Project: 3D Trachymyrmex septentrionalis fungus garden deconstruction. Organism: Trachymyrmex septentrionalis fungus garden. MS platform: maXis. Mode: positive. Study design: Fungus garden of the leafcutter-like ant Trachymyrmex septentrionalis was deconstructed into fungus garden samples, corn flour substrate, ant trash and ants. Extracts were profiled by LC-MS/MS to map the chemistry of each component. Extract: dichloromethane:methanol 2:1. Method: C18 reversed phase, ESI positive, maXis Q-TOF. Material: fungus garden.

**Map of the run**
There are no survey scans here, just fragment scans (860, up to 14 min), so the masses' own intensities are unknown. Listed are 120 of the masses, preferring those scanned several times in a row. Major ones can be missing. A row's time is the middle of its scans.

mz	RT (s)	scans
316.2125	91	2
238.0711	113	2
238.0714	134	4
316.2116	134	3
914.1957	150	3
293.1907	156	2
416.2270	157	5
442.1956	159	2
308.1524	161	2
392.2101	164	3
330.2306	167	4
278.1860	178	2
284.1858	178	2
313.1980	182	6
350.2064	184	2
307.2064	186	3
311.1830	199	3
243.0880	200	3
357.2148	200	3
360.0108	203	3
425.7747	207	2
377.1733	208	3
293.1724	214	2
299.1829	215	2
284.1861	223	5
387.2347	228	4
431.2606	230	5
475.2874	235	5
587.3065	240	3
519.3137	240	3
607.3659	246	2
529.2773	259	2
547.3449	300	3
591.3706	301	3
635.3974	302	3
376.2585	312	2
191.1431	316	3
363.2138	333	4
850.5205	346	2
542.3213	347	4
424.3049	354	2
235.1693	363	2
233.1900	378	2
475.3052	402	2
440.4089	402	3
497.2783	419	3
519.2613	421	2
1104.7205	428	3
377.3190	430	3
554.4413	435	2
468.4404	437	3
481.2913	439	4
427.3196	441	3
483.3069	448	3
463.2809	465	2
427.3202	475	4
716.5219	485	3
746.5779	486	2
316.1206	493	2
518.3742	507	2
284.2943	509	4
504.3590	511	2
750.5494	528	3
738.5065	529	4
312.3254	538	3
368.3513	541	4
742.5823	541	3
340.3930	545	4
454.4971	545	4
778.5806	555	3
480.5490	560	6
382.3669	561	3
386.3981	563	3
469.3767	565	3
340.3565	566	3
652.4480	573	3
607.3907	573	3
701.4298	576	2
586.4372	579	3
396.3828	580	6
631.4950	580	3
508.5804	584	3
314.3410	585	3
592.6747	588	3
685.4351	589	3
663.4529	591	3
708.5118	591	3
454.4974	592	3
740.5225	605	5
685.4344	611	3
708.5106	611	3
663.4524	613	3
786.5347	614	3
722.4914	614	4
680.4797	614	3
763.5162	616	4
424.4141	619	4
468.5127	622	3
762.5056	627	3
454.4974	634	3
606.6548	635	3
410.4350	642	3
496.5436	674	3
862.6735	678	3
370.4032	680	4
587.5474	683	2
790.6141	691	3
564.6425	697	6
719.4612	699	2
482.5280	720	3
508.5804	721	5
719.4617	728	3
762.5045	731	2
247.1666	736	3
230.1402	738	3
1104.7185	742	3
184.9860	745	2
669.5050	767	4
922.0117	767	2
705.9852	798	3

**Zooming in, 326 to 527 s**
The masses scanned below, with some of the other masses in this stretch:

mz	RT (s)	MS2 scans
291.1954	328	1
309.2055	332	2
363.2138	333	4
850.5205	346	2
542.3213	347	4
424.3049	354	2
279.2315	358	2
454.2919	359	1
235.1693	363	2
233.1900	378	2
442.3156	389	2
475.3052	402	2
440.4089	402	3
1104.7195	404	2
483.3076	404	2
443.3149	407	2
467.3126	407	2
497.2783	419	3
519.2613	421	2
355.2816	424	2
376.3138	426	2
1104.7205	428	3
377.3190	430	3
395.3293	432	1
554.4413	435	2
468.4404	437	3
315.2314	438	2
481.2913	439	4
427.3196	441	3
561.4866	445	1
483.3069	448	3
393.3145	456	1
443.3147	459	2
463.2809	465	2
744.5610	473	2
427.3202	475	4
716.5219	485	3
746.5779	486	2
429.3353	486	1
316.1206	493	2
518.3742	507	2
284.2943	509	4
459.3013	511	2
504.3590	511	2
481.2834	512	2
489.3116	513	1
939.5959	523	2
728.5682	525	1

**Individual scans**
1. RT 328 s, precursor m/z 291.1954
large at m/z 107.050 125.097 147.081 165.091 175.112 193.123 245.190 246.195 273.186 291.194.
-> The ion is C18H27O3+. Estimated probability 0.99.
Peak formulas, by exact mass:
- m/z 291.194 C18H27O3+ precursor
- m/z 273.186 C18H25O2+
- m/z 245.190 C17H25O+
- m/z 193.123 C12H17O2+
- m/z 175.112 C12H15O+
- m/z 165.091 C10H13O2+
- m/z 147.081 C10H11O+
- m/z 125.097 C8H13O+
- m/z 107.050 C7H7O+

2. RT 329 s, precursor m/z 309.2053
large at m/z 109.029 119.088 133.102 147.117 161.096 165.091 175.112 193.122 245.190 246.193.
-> The ion is C18H29O4+. Estimated probability 1.00.
Peak formulas, by exact mass:
- m/z 245.190 C17H25O+
- m/z 193.122 C12H17O2+
- m/z 175.112 C12H15O+
- m/z 165.091 C10H13O2+
- m/z 161.096 C11H13O+
- m/z 147.117 C11H15+
- m/z 133.102 C10H13+
- m/z 109.029 C6H5O2+

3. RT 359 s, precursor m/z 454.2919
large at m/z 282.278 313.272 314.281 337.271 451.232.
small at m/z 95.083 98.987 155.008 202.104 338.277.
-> Fragments are those of a lysophosphatidylethanolamine. Mass fits LPE 16:0, C21H44NO7P, as [M+H]+. The spectrum gives chain length, not branching or attachment site.

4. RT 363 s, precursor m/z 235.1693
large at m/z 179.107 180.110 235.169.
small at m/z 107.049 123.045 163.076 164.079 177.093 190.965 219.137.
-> [M+H]+ of C15H22O2: 3,5-Ditert-butyl-4-hydroxybenzaldehyde, CC(C)(C)c1cc(C=O)cc(C(C)(C)C)c1O. Estimated probability 0.91.
Candidates for C15H22O2 [M+H]+, with the chance of each:
- 3,5-Ditert-butyl-4-hydroxybenzaldehyde, CC(C)(C)c1cc(C=O)cc(C(C)(C)C)c1O (0.91)
- 3,5-Di-tert-butylsalicylaldehyde, CC(C)(C)c1cc(C=O)c(O)c(C(C)(C)C)c1 (0.05)
- other (0.04)
Peak formulas, by exact mass:
- m/z 235.169 C15H23O2+ precursor
- m/z 179.107 C11H15O2+
- m/z 163.076 C10H11O2+
- m/z 123.045 C7H7O2+

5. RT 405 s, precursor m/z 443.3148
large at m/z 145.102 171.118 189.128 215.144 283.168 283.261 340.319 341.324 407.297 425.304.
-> The ion is C28H43O4+. Estimated probability 0.96.
Peak formulas, by exact mass:
- m/z 407.297 C28H39O2+
- m/z 341.324 C25H41+
- m/z 215.144 C15H19O+
- m/z 189.128 C13H17O+
- m/z 171.118 C13H15+
- m/z 145.102 C11H13+

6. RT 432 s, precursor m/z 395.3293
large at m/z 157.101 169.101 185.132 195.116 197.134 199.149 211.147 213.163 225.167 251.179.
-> The ion is C28H43O+. Estimated probability 1.00. Class: Steroids and steroid derivatives.
Candidates, with the chance of each:
- Cerevisterol, CC(C)C(C)C=CC(C)C1CCC2C3=CC(O)C4(O)CC(O)CCC4(C)C3CCC21C as [M+H-2H2O]+ (0.16)
- ergosta-5,7,22,24(28)-tetraen-3beta-ol, C=C(C=CC(C)C1CCC2C3=CC=C4CC(O)CCC4(C)C3CCC21C)C(C)C as [M+H]+ (0.14)
- 2beta,3beta,12alpha-trihydroxyergosta-7,22-diene, CC(C)C(C)C=CC(C)C1CCC2C3=CCC4CC(O)C(O)CC4(C)C3CC(O)C21C as [M+H-2H2O]+ (0.06)
- other (0.64)
Peak formulas, by exact mass:
- m/z 251.179 C19H23+
- m/z 199.149 C15H19+
- m/z 197.134 C15H17+
- m/z 195.116 C15H15+
- m/z 185.132 C14H17+
- m/z 169.101 C13H13+
- m/z 157.101 C12H13+

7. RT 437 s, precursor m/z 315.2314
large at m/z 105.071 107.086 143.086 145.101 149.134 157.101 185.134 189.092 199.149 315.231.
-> The ion is C21H31O2+. Estimated probability 1.00.
Peak formulas, by exact mass:
- m/z 315.231 C21H31O2+ precursor
- m/z 199.149 C15H19+
- m/z 189.092 C12H13O2+
- m/z 185.134 C14H17+
- m/z 157.101 C12H13+
- m/z 149.134 C11H17+
- m/z 145.101 C11H13+
- m/z 143.086 C11H11+
- m/z 107.086 C8H11+

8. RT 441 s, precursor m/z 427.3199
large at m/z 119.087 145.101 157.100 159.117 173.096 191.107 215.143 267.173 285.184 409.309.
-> The ion is C28H43O3+. Estimated probability 1.00. Class: Steroids and steroid derivatives.
Peak formulas, by exact mass:
- m/z 409.309 C28H41O2+
- m/z 285.184 C19H25O2+
- m/z 215.143 C15H19O+
- m/z 191.107 C12H15O2+
- m/z 173.096 C12H13O+
- m/z 159.117 C12H15+
- m/z 145.101 C11H13+
- m/z 119.087 C9H11+

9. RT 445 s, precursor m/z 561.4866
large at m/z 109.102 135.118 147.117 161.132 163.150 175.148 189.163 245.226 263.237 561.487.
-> The ion is C36H65O4+. Estimated probability 1.00. Class: Fatty Acyls.
Peak formulas, by exact mass:
- m/z 561.487 C36H65O4+ precursor
- m/z 263.237 C18H31O+
- m/z 245.226 C18H29+
- m/z 189.163 C14H21+
- m/z 175.148 C13H19+
- m/z 161.132 C12H17+
- m/z 147.117 C11H15+
- m/z 135.118 C10H15+
- m/z 109.102 C8H13+

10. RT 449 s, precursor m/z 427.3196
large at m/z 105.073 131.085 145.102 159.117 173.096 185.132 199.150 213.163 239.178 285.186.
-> Ion formula probably C28H43O3+. Estimated probability 0.65.
Peak formulas, by exact mass:
- m/z 285.186 C19H25O2+
- m/z 213.163 C16H21+
- m/z 199.150 C15H19+
- m/z 185.132 C14H17+
- m/z 173.096 C12H13O+
- m/z 159.117 C12H15+
- m/z 145.102 C11H13+

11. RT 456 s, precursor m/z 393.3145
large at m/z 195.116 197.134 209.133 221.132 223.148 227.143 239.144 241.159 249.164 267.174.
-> Ion formula probably C28H41O+. Estimated probability 0.80.
Peak formulas, by exact mass:
- m/z 267.174 C19H23O+
- m/z 249.164 C19H21+
- m/z 241.159 C17H21O+
- m/z 239.144 C17H19O+
- m/z 227.143 C16H19O+
- m/z 223.148 C17H19+
- m/z 221.132 C17H17+
- m/z 209.133 C16H17+
- m/z 197.134 C15H17+
- m/z 195.116 C15H15+

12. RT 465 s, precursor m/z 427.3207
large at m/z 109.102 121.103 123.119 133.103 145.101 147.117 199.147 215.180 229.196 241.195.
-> The ion is C28H43O3+. Estimated probability 0.99.
Peak formulas, by exact mass:
- m/z 241.195 C18H25+
- m/z 229.196 C17H25+
- m/z 215.180 C16H23+
- m/z 147.117 C11H15+
- m/z 145.101 C11H13+
- m/z 109.102 C8H13+

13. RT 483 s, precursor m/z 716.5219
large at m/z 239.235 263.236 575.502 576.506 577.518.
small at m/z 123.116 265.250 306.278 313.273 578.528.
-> [M+H]+ of PE 34:2, C39H74NO8P (rule-based lipid annotation).
Peak formulas, by exact mass:
- m/z 577.518 C37H69O4+
- m/z 575.502 C37H67O4+
- m/z 313.273 C19H37O3+
- m/z 123.116 C9H15+

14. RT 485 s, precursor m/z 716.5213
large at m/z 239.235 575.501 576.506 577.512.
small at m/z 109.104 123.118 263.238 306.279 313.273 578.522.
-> Level 3: PE 34:2 | C39H74NO8P | [M+H]+.
Peak formulas, by exact mass:
- m/z 313.273 C19H37O3+
- m/z 306.279 C20H36NO+
- m/z 263.238 C18H31O+
- m/z 123.118 C9H15+

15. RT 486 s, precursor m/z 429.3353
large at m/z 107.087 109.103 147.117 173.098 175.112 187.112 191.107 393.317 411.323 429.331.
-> C28H45O3+; most likely C28H44O3 as [M+H]+. No structure assigned. Estimated probability 0.77.
Candidates for C28H44O3 [M+H]+, with the chance of each:
- Ergosterol peroxide, CC(C)C(C)C=CC(C)C1CCC2C1(C)CCC1C23C=CC2(CC(O)CCC12C)OO3 (0.30)
- CC(C)CC=CC(C)C1CCC2C1(C)CCC1C23C=CC2(CC(C)(O)CCC12C)OO3 (0.09)
- CC(C)C(C)C=CC(C)C1CCC2(C)C1CCC1C3(C)CCC(O)CC34C=CC12OO4 (0.04)
- other (0.57)
Peak formulas, by exact mass:
- m/z 393.317 C28H41O+
- m/z 191.107 C12H15O2+
- m/z 187.112 C13H15O+
- m/z 175.112 C12H15O+
- m/z 173.098 C12H13O+
- m/z 147.117 C11H15+
- m/z 107.087 C8H11+

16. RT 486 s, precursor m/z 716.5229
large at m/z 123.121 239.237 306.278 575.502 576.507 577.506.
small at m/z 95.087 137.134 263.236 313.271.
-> Level 3: PE 34:2 | C39H74NO8P | [M+H]+.
Peak formulas, by exact mass:
- m/z 575.502 C37H67O4+
- m/z 263.236 C18H31O+
- m/z 239.237 C16H31O+

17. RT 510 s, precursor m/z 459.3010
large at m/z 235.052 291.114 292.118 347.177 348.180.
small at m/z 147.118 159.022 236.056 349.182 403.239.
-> C28H44O3P+; most likely C28H43O3P as [M+H]+. No structure assigned. Estimated probability 0.91. Class: Benzene and substituted derivatives.
Candidates for C28H43O3P [M+H]+, with the chance of each:
- bis(2,4-ditert-butylphenyl) hydrogen phosphite, CC(C)(C)c1ccc(OP(O)Oc2ccc(C(C)(C)C)cc2C(C)(C)C)c(C(C)(C)C)c1 (0.49)
- bis(3,5-ditert-butylphenyl) hydrogen phosphite, CC(C)(C)c1cc(OP(O)Oc2cc(C(C)(C)C)cc(C(C)(C)C)c2)cc(C(C)(C)C)c1 (0.03)
- bis(3,4-ditert-butylphenyl) hydrogen phosphite, CC(C)(C)c1ccc(OP(O)Oc2ccc(C(C)(C)C)c(C(C)(C)C)c2)cc1C(C)(C)C (0.03)
- other (0.45)
Peak formulas, by exact mass:
- m/z 403.239 C24H36O3P+
- m/z 347.177 C20H28O3P+
- m/z 291.114 C16H20O3P+
- m/z 235.052 C12H12O3P+

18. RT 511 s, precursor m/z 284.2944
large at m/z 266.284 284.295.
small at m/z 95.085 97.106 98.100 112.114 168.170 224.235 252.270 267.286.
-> C18H38NO+; most likely C18H37NO as [M+H]+. No structure assigned. Estimated probability 0.96.
Candidates for C18H37NO [M+H]+, with the chance of each:
- N-octadecylidenehydroxylamine, CCCCCCCCCCCCCCCCCC=NO (0.32)
- N-octadecan-2-ylidenehydroxylamine, CCCCCCCCCCCCCCCCC(C)=NO (0.13)
- other (0.55)
Peak formulas, by exact mass:
- m/z 284.295 C18H38NO+ precursor
- m/z 266.284 C18H36N+
- m/z 252.270 C17H34N+
- m/z 95.085 C7H11+

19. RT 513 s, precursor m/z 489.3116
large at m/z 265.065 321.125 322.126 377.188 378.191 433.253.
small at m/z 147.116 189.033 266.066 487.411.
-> C29H46O4P+; most likely C29H45O4P as [M+H]+. No structure assigned. Estimated probability 0.93. Class: Organic phosphoric acids and derivatives.
Peak formulas, by exact mass:
- m/z 433.253 C25H38O4P+
- m/z 377.188 C21H30O4P+
- m/z 321.125 C17H22O4P+

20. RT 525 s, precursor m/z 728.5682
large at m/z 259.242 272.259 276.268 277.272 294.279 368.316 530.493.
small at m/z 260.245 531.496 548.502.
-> Lipid HexCer 35:2;O3 (C41H77NO9, [M+H]+); chains and positions are not fixed. Estimated probability 0.96.
Peak formulas, by exact mass:
- m/z 548.502 C35H66NO3+
- m/z 530.493 C35H64NO2+
- m/z 368.316 C22H42NO3+
- m/z 294.279 C19H36NO+
- m/z 276.268 C19H34N+
- m/z 272.259 C16H34NO2+
- m/z 259.242 C19H31+

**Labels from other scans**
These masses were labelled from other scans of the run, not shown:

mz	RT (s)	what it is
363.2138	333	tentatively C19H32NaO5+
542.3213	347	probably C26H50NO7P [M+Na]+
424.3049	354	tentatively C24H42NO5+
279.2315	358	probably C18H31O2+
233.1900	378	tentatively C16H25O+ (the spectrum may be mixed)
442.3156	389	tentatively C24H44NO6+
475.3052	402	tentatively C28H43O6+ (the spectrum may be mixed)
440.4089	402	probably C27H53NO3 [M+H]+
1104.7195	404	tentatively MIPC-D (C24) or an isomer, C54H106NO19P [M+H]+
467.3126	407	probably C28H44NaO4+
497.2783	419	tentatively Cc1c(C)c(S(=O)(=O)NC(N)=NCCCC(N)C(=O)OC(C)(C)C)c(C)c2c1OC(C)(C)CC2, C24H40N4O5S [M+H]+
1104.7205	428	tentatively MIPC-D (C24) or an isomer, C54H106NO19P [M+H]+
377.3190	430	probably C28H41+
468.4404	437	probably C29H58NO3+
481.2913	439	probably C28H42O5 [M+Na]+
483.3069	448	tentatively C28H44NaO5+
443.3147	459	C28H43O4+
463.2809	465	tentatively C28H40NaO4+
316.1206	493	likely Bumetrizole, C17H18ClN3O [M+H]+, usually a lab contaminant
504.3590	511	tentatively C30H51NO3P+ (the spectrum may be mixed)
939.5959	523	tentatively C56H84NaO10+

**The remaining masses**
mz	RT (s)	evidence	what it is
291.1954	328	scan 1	C18H27O3+
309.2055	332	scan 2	C18H29O4+
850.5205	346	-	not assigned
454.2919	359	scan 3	LPE 16:0, C21H44NO7P [M+H]+
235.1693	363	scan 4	3,5-Ditert-butyl-4-hydroxybenzaldehyde, C15H22O2 [M+H]+, usually a lab contaminant
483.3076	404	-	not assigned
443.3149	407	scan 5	C28H43O4+
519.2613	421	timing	probably [M+Na]+ of the molecule that gives 497.2783 (C24H40N4O5S)
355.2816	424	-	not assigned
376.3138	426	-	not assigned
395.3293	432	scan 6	C28H43O+
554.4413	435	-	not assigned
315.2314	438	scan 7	C21H31O2+
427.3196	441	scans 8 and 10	C28H43O3+
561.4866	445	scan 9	C36H65O4+
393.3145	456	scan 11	tentatively C28H41O+
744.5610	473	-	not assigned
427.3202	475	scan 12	C28H43O3+
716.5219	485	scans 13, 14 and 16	PE 34:2, C39H74NO8P [M+H]+
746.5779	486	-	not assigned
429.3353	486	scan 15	probably C28H44O3 [M+H]+
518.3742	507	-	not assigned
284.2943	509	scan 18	probably C18H37NO [M+H]+
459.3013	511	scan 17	probably C28H43O3P [M+H]+
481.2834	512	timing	probably [M+Na]+ of the molecule that gives 459.3013 (C28H43O3P)
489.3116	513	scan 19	probably C29H45O4P [M+H]+
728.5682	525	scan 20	HexCer 35:2;O3, C41H77NO9 [M+H]+

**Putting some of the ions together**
- At 419 s, 2 masses probably come from one molecule, tentatively Cc1c(C)c(S(=O)(=O)NC(N)=NCCCC(N)C(=O)OC(C)(C)C)c(C)c2c1OC(C)(C)CC2 (C24H40N4O5S): 497.2783 [M+H]+ and 519.2613 [M+Na]+.
- At 511 s, 2 masses probably come from one molecule, C28H43O3P: 459.3013 [M+H]+ and 481.2834 [M+Na]+.